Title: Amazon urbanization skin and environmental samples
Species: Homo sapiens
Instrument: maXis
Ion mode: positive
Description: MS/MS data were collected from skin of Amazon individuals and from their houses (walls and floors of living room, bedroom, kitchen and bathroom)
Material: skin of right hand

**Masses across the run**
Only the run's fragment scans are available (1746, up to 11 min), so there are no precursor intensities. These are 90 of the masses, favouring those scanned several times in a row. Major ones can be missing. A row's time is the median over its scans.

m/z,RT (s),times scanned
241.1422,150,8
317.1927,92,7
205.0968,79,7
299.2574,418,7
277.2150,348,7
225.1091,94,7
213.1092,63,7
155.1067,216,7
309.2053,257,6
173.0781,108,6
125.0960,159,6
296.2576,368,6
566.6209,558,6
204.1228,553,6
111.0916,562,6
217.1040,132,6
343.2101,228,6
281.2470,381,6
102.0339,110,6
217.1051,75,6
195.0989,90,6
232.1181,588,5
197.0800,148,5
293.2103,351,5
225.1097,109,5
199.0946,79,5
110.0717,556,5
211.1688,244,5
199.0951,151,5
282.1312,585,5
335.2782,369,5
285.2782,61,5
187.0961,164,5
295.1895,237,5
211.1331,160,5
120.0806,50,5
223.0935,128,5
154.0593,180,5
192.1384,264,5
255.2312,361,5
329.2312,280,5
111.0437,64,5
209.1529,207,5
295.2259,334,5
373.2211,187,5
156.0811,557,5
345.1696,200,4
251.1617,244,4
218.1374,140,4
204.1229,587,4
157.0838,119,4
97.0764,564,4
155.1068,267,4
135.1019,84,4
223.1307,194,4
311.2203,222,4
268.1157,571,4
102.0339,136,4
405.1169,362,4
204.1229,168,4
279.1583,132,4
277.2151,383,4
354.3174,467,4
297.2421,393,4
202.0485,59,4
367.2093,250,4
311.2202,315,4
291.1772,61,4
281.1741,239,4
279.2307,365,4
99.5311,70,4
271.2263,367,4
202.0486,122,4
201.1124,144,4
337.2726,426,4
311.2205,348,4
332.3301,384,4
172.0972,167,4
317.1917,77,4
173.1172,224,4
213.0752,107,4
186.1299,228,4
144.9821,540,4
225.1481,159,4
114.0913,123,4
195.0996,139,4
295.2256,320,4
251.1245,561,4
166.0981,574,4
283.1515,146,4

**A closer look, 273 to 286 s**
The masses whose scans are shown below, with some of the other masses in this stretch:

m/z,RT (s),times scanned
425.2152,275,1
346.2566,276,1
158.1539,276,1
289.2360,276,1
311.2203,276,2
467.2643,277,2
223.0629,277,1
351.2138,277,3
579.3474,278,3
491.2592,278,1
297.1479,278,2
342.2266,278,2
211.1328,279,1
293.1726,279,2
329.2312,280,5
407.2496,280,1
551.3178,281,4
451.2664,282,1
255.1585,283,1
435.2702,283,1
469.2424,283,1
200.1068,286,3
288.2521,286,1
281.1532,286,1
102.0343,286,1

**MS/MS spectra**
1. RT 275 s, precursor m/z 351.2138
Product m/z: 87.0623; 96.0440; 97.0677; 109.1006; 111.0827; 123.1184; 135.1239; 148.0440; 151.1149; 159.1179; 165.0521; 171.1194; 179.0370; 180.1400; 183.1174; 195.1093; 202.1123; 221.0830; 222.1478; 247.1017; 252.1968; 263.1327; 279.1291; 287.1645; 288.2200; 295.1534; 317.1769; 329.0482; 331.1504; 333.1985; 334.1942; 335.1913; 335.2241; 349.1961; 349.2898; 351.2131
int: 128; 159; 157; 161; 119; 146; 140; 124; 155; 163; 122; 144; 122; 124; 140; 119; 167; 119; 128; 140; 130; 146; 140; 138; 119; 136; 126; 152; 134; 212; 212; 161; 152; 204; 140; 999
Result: Tentative composition C18H32NaO5+. Another ion of the same compound would help confirm this. Much of the strong signal is not assigned to this ion.

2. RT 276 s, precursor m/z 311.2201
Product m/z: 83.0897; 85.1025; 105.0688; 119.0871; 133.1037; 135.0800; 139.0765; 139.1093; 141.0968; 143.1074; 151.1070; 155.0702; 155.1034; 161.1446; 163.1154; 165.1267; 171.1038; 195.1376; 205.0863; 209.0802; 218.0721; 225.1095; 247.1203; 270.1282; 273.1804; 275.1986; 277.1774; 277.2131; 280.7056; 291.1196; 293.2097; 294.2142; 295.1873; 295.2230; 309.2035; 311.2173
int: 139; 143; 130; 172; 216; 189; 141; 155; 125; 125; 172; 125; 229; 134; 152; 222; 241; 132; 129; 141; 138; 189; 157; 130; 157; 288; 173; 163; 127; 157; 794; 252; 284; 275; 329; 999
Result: Neutral losses: H2O to 293.2097, 2 H2O to 275.1986. Low-mass fragments fit 143.1074 C8H15O2+. Formula: undetermined. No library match.

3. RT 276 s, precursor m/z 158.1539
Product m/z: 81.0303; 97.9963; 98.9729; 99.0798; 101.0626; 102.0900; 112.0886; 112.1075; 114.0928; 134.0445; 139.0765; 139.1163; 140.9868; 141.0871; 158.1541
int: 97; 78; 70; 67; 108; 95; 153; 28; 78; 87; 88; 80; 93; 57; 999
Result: Tentative composition C9H20NO+.

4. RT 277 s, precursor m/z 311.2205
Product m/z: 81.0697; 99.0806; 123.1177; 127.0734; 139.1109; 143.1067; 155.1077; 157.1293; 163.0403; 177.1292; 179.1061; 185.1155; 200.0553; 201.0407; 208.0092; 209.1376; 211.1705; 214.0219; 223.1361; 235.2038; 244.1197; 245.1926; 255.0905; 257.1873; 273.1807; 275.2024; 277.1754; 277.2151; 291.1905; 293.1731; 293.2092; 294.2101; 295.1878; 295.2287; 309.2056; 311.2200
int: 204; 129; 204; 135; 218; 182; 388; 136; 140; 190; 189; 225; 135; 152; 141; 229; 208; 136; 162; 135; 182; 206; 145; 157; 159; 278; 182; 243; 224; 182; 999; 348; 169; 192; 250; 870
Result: Tentative composition C18H31O4+. This scan alone may not settle the call.

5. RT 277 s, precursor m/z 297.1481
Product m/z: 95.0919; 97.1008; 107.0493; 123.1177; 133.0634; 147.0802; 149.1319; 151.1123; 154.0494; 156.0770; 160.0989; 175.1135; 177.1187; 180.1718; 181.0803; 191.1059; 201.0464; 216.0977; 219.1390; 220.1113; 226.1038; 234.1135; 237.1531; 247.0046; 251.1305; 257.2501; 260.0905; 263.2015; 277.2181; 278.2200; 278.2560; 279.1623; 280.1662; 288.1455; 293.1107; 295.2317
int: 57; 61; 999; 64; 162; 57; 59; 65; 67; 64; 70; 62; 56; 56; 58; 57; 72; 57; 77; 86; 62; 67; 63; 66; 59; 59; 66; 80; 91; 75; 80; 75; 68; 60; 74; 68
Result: Tentative composition C19H21O3+.
Ranked candidates for C19H20O3 [M+H]+: Platyphyllenone, O=C(C=CCCc1ccc(O)cc1)CCc1ccc(O)cc1: 15%; none of these: 85%
Fragment ions: 97.1008 C7H13+; 107.0493 C7H7O+; 123.1177 C9H15+; 147.0802 C10H11O+; 149.1319 C11H17+; 151.1123 C10H15O+; 191.1059 C12H15O2+

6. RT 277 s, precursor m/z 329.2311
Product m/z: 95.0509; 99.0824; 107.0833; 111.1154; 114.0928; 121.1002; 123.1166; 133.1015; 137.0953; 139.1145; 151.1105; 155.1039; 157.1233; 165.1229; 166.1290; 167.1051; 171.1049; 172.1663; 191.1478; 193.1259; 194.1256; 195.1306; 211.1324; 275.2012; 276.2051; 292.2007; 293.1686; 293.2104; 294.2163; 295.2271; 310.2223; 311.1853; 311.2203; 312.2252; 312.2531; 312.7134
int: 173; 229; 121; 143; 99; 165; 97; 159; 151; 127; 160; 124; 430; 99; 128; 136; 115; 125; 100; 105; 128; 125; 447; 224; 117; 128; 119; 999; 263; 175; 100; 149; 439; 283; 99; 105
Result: Tentative composition C18H33O5+.

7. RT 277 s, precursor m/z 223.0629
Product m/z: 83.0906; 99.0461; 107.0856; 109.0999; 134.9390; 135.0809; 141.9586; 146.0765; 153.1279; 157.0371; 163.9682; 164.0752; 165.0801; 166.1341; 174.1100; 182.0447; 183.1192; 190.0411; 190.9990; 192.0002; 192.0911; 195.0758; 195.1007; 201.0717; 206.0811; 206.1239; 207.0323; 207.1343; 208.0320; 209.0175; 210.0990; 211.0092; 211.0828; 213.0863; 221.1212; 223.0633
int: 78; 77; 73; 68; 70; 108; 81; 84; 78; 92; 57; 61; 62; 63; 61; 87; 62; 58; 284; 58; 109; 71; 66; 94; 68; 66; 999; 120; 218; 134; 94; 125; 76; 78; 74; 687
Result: Low-mass fragments fit 135.0809 C9H11O+, 107.0856 C8H11+. Formula: undetermined. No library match.

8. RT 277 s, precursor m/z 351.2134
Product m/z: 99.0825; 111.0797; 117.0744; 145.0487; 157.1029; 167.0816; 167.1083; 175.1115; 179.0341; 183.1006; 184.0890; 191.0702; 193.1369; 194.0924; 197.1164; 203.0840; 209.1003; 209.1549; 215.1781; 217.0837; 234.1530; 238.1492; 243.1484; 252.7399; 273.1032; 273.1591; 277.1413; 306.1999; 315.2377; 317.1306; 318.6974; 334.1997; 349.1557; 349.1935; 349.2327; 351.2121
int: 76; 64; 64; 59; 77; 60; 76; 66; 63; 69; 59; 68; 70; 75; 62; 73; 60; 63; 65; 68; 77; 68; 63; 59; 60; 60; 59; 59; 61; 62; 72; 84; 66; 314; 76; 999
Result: Tentative composition C18H32NaO5+. Another ion of the same compound would help confirm this.

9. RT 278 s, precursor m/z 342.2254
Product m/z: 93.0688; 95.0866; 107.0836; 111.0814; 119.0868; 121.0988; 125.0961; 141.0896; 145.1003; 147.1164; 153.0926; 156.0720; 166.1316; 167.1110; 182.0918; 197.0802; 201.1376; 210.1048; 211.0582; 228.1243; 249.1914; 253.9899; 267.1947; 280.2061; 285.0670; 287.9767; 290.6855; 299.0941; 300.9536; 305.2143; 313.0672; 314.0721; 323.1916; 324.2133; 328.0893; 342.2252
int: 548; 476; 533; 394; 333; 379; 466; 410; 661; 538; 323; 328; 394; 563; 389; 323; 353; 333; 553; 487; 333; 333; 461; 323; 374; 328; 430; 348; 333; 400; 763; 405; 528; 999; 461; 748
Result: Tentative composition C18H32NO5+. This scan alone may not settle the call.

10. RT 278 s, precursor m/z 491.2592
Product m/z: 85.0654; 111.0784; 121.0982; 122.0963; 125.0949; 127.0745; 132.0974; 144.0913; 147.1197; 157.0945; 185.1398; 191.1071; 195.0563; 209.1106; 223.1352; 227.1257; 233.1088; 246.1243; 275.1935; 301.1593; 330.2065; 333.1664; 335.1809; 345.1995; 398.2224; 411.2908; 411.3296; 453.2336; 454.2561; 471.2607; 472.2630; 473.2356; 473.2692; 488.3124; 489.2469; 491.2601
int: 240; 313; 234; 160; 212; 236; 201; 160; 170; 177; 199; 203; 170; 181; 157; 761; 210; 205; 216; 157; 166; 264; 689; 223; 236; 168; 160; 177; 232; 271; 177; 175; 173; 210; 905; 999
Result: Neutral losses: HPO3 to 411.2908, C6H10O4 to 345.1995. Low-mass fragments fit 122.0963 C8H12N+, 85.0654 C5H9O+. Formula: undetermined. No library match.

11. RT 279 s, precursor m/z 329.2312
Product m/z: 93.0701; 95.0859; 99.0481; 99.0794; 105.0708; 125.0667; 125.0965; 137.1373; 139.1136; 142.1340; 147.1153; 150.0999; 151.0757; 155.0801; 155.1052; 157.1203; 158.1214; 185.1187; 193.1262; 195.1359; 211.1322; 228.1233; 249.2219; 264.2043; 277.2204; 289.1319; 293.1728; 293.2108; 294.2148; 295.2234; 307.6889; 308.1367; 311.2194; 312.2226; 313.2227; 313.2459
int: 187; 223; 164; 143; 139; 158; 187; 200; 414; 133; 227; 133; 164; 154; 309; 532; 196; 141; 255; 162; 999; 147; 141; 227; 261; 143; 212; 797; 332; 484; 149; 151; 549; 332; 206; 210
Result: Tentative composition C18H33O5+. Much of the strong signal is not assigned to this ion.

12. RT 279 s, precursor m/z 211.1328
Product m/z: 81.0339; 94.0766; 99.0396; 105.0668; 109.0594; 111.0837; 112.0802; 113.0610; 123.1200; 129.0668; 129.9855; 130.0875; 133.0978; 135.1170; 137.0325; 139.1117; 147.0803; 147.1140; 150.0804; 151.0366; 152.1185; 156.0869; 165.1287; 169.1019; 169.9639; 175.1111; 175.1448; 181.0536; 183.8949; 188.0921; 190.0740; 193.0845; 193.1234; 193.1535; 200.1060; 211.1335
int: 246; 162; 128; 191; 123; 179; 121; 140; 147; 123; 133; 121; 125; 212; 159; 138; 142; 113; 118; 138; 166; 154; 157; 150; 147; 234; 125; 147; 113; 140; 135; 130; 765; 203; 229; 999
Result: Composition C12H19O3+; not identified further.

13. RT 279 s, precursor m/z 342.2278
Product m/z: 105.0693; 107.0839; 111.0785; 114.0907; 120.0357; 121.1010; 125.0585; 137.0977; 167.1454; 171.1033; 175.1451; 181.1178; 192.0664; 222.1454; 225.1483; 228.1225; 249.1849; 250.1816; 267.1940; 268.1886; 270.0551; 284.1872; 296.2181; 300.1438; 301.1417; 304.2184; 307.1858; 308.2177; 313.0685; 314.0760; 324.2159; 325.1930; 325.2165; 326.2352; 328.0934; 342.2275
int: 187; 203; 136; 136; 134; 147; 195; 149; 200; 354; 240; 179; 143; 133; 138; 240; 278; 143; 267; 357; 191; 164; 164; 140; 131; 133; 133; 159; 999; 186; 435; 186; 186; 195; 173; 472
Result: Tentative composition C18H32NO5+. Much of the strong signal is not assigned to this ion.

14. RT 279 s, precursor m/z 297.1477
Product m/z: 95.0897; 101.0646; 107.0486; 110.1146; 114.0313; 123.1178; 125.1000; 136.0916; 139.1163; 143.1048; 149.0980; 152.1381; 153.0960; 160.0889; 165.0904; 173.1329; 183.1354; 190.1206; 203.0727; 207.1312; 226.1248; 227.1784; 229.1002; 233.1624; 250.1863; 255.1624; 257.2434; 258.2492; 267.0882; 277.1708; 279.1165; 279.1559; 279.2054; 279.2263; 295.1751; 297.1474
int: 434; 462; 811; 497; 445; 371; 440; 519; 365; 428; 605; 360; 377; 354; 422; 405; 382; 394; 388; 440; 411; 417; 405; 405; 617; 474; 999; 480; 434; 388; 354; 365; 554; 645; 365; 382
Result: Tentative composition C19H21O3+. This scan alone may not settle the call. Much of the strong signal is not assigned to this ion.

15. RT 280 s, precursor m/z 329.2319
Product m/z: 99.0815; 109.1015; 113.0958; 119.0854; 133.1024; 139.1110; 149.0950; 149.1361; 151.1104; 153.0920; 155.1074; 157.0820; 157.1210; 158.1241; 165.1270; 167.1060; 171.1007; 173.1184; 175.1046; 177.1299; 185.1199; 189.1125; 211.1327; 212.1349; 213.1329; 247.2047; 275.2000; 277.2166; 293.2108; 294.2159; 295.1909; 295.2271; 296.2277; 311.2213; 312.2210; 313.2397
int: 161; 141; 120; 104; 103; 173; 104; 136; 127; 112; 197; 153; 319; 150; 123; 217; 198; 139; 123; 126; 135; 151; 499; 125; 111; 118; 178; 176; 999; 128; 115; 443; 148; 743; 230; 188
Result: C18H33O5+; most likely C18H32O5 as [M+H]+. No structure assigned.
Fragment ions: 99.0815 C6H11O+; 109.1015 C8H13+; 113.0958 C7H13O+; 119.0854 C9H11+; 139.1110 C9H15O+; 149.0950 C10H13O+; 153.0920 C9H13O2+; 155.1074 C9H15O2+; 165.1270 C11H17O+; 167.1060 C10H15O2+; 171.1007 C9H15O3+; 173.1184 C9H17O3+; 189.1125 C9H17O4+; 211.1327 C12H19O3+; 247.2047 C17H27O+; 275.2000 C18H27O2+; 293.2108 C18H29O3+; 295.1909 C17H27O4+; 311.2213 C18H31O4+

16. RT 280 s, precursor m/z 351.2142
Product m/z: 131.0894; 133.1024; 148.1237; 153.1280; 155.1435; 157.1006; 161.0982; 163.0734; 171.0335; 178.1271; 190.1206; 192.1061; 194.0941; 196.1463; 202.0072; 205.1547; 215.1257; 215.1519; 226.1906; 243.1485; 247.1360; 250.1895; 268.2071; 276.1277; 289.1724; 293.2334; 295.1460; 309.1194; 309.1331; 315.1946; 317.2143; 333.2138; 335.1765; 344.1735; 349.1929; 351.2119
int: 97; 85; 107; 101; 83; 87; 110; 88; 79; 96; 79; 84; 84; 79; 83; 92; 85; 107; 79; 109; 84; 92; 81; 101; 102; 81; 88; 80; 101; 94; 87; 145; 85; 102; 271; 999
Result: Comes out with scan 15, and together they fit one molecule, C18H32O5, as [M+H]+ there and [M+Na]+ here. The ion is then C18H32NaO5+.

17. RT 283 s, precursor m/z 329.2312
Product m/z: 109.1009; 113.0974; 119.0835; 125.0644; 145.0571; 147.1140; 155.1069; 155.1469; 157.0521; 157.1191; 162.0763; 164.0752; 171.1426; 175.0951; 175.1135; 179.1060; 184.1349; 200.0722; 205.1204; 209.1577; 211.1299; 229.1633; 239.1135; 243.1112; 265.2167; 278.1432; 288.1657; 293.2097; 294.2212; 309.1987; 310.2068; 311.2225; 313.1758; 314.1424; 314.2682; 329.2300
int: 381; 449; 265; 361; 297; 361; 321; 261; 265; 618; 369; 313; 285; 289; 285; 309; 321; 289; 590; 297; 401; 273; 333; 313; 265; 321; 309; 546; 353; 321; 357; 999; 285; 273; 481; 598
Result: Tentative composition C18H33O5+. This scan alone may not settle the call. Much of the strong signal is not assigned to this ion.

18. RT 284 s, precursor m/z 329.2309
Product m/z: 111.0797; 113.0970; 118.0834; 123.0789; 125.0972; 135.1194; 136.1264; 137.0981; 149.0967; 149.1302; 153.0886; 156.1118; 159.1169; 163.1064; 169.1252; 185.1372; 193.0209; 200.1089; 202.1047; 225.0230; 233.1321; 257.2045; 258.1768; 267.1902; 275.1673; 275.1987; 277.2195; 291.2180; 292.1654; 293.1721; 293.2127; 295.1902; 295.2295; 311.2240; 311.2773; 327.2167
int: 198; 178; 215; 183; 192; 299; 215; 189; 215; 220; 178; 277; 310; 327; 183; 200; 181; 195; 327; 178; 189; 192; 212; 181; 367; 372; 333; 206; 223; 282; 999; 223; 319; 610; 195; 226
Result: Tentative composition C18H33O5+. This scan alone may not settle the call. Much of the strong signal is not assigned to this ion.

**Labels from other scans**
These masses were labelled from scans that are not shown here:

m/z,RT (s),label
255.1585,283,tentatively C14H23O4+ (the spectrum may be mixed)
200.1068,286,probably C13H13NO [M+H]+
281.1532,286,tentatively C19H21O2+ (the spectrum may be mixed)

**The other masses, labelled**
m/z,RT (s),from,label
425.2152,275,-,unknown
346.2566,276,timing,probably [M+NH4]+ of the molecule that gives 329.2312 (C18H32O5)
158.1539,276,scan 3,tentatively C9H20NO+
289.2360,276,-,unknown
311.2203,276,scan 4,tentatively C18H31O4+
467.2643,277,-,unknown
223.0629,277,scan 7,unknown
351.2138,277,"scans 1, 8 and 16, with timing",probably [M+Na]+ of the molecule that gives 329.2312 (C18H32O5)
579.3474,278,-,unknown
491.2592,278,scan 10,unknown
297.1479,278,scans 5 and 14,tentatively C19H21O3+
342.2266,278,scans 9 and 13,tentatively C18H32NO5+
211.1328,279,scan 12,probably C12H19O3+
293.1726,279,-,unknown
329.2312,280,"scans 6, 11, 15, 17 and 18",probably C18H32O5 [M+H]+
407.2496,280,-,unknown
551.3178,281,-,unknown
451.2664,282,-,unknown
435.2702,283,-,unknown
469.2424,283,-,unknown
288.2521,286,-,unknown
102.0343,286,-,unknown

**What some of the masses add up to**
- At 280 s, 3 masses probably come from one molecule, C18H32O5: 329.2312 [M+H]+, 351.2138 [M+Na]+ and 346.2566 [M+NH4]+.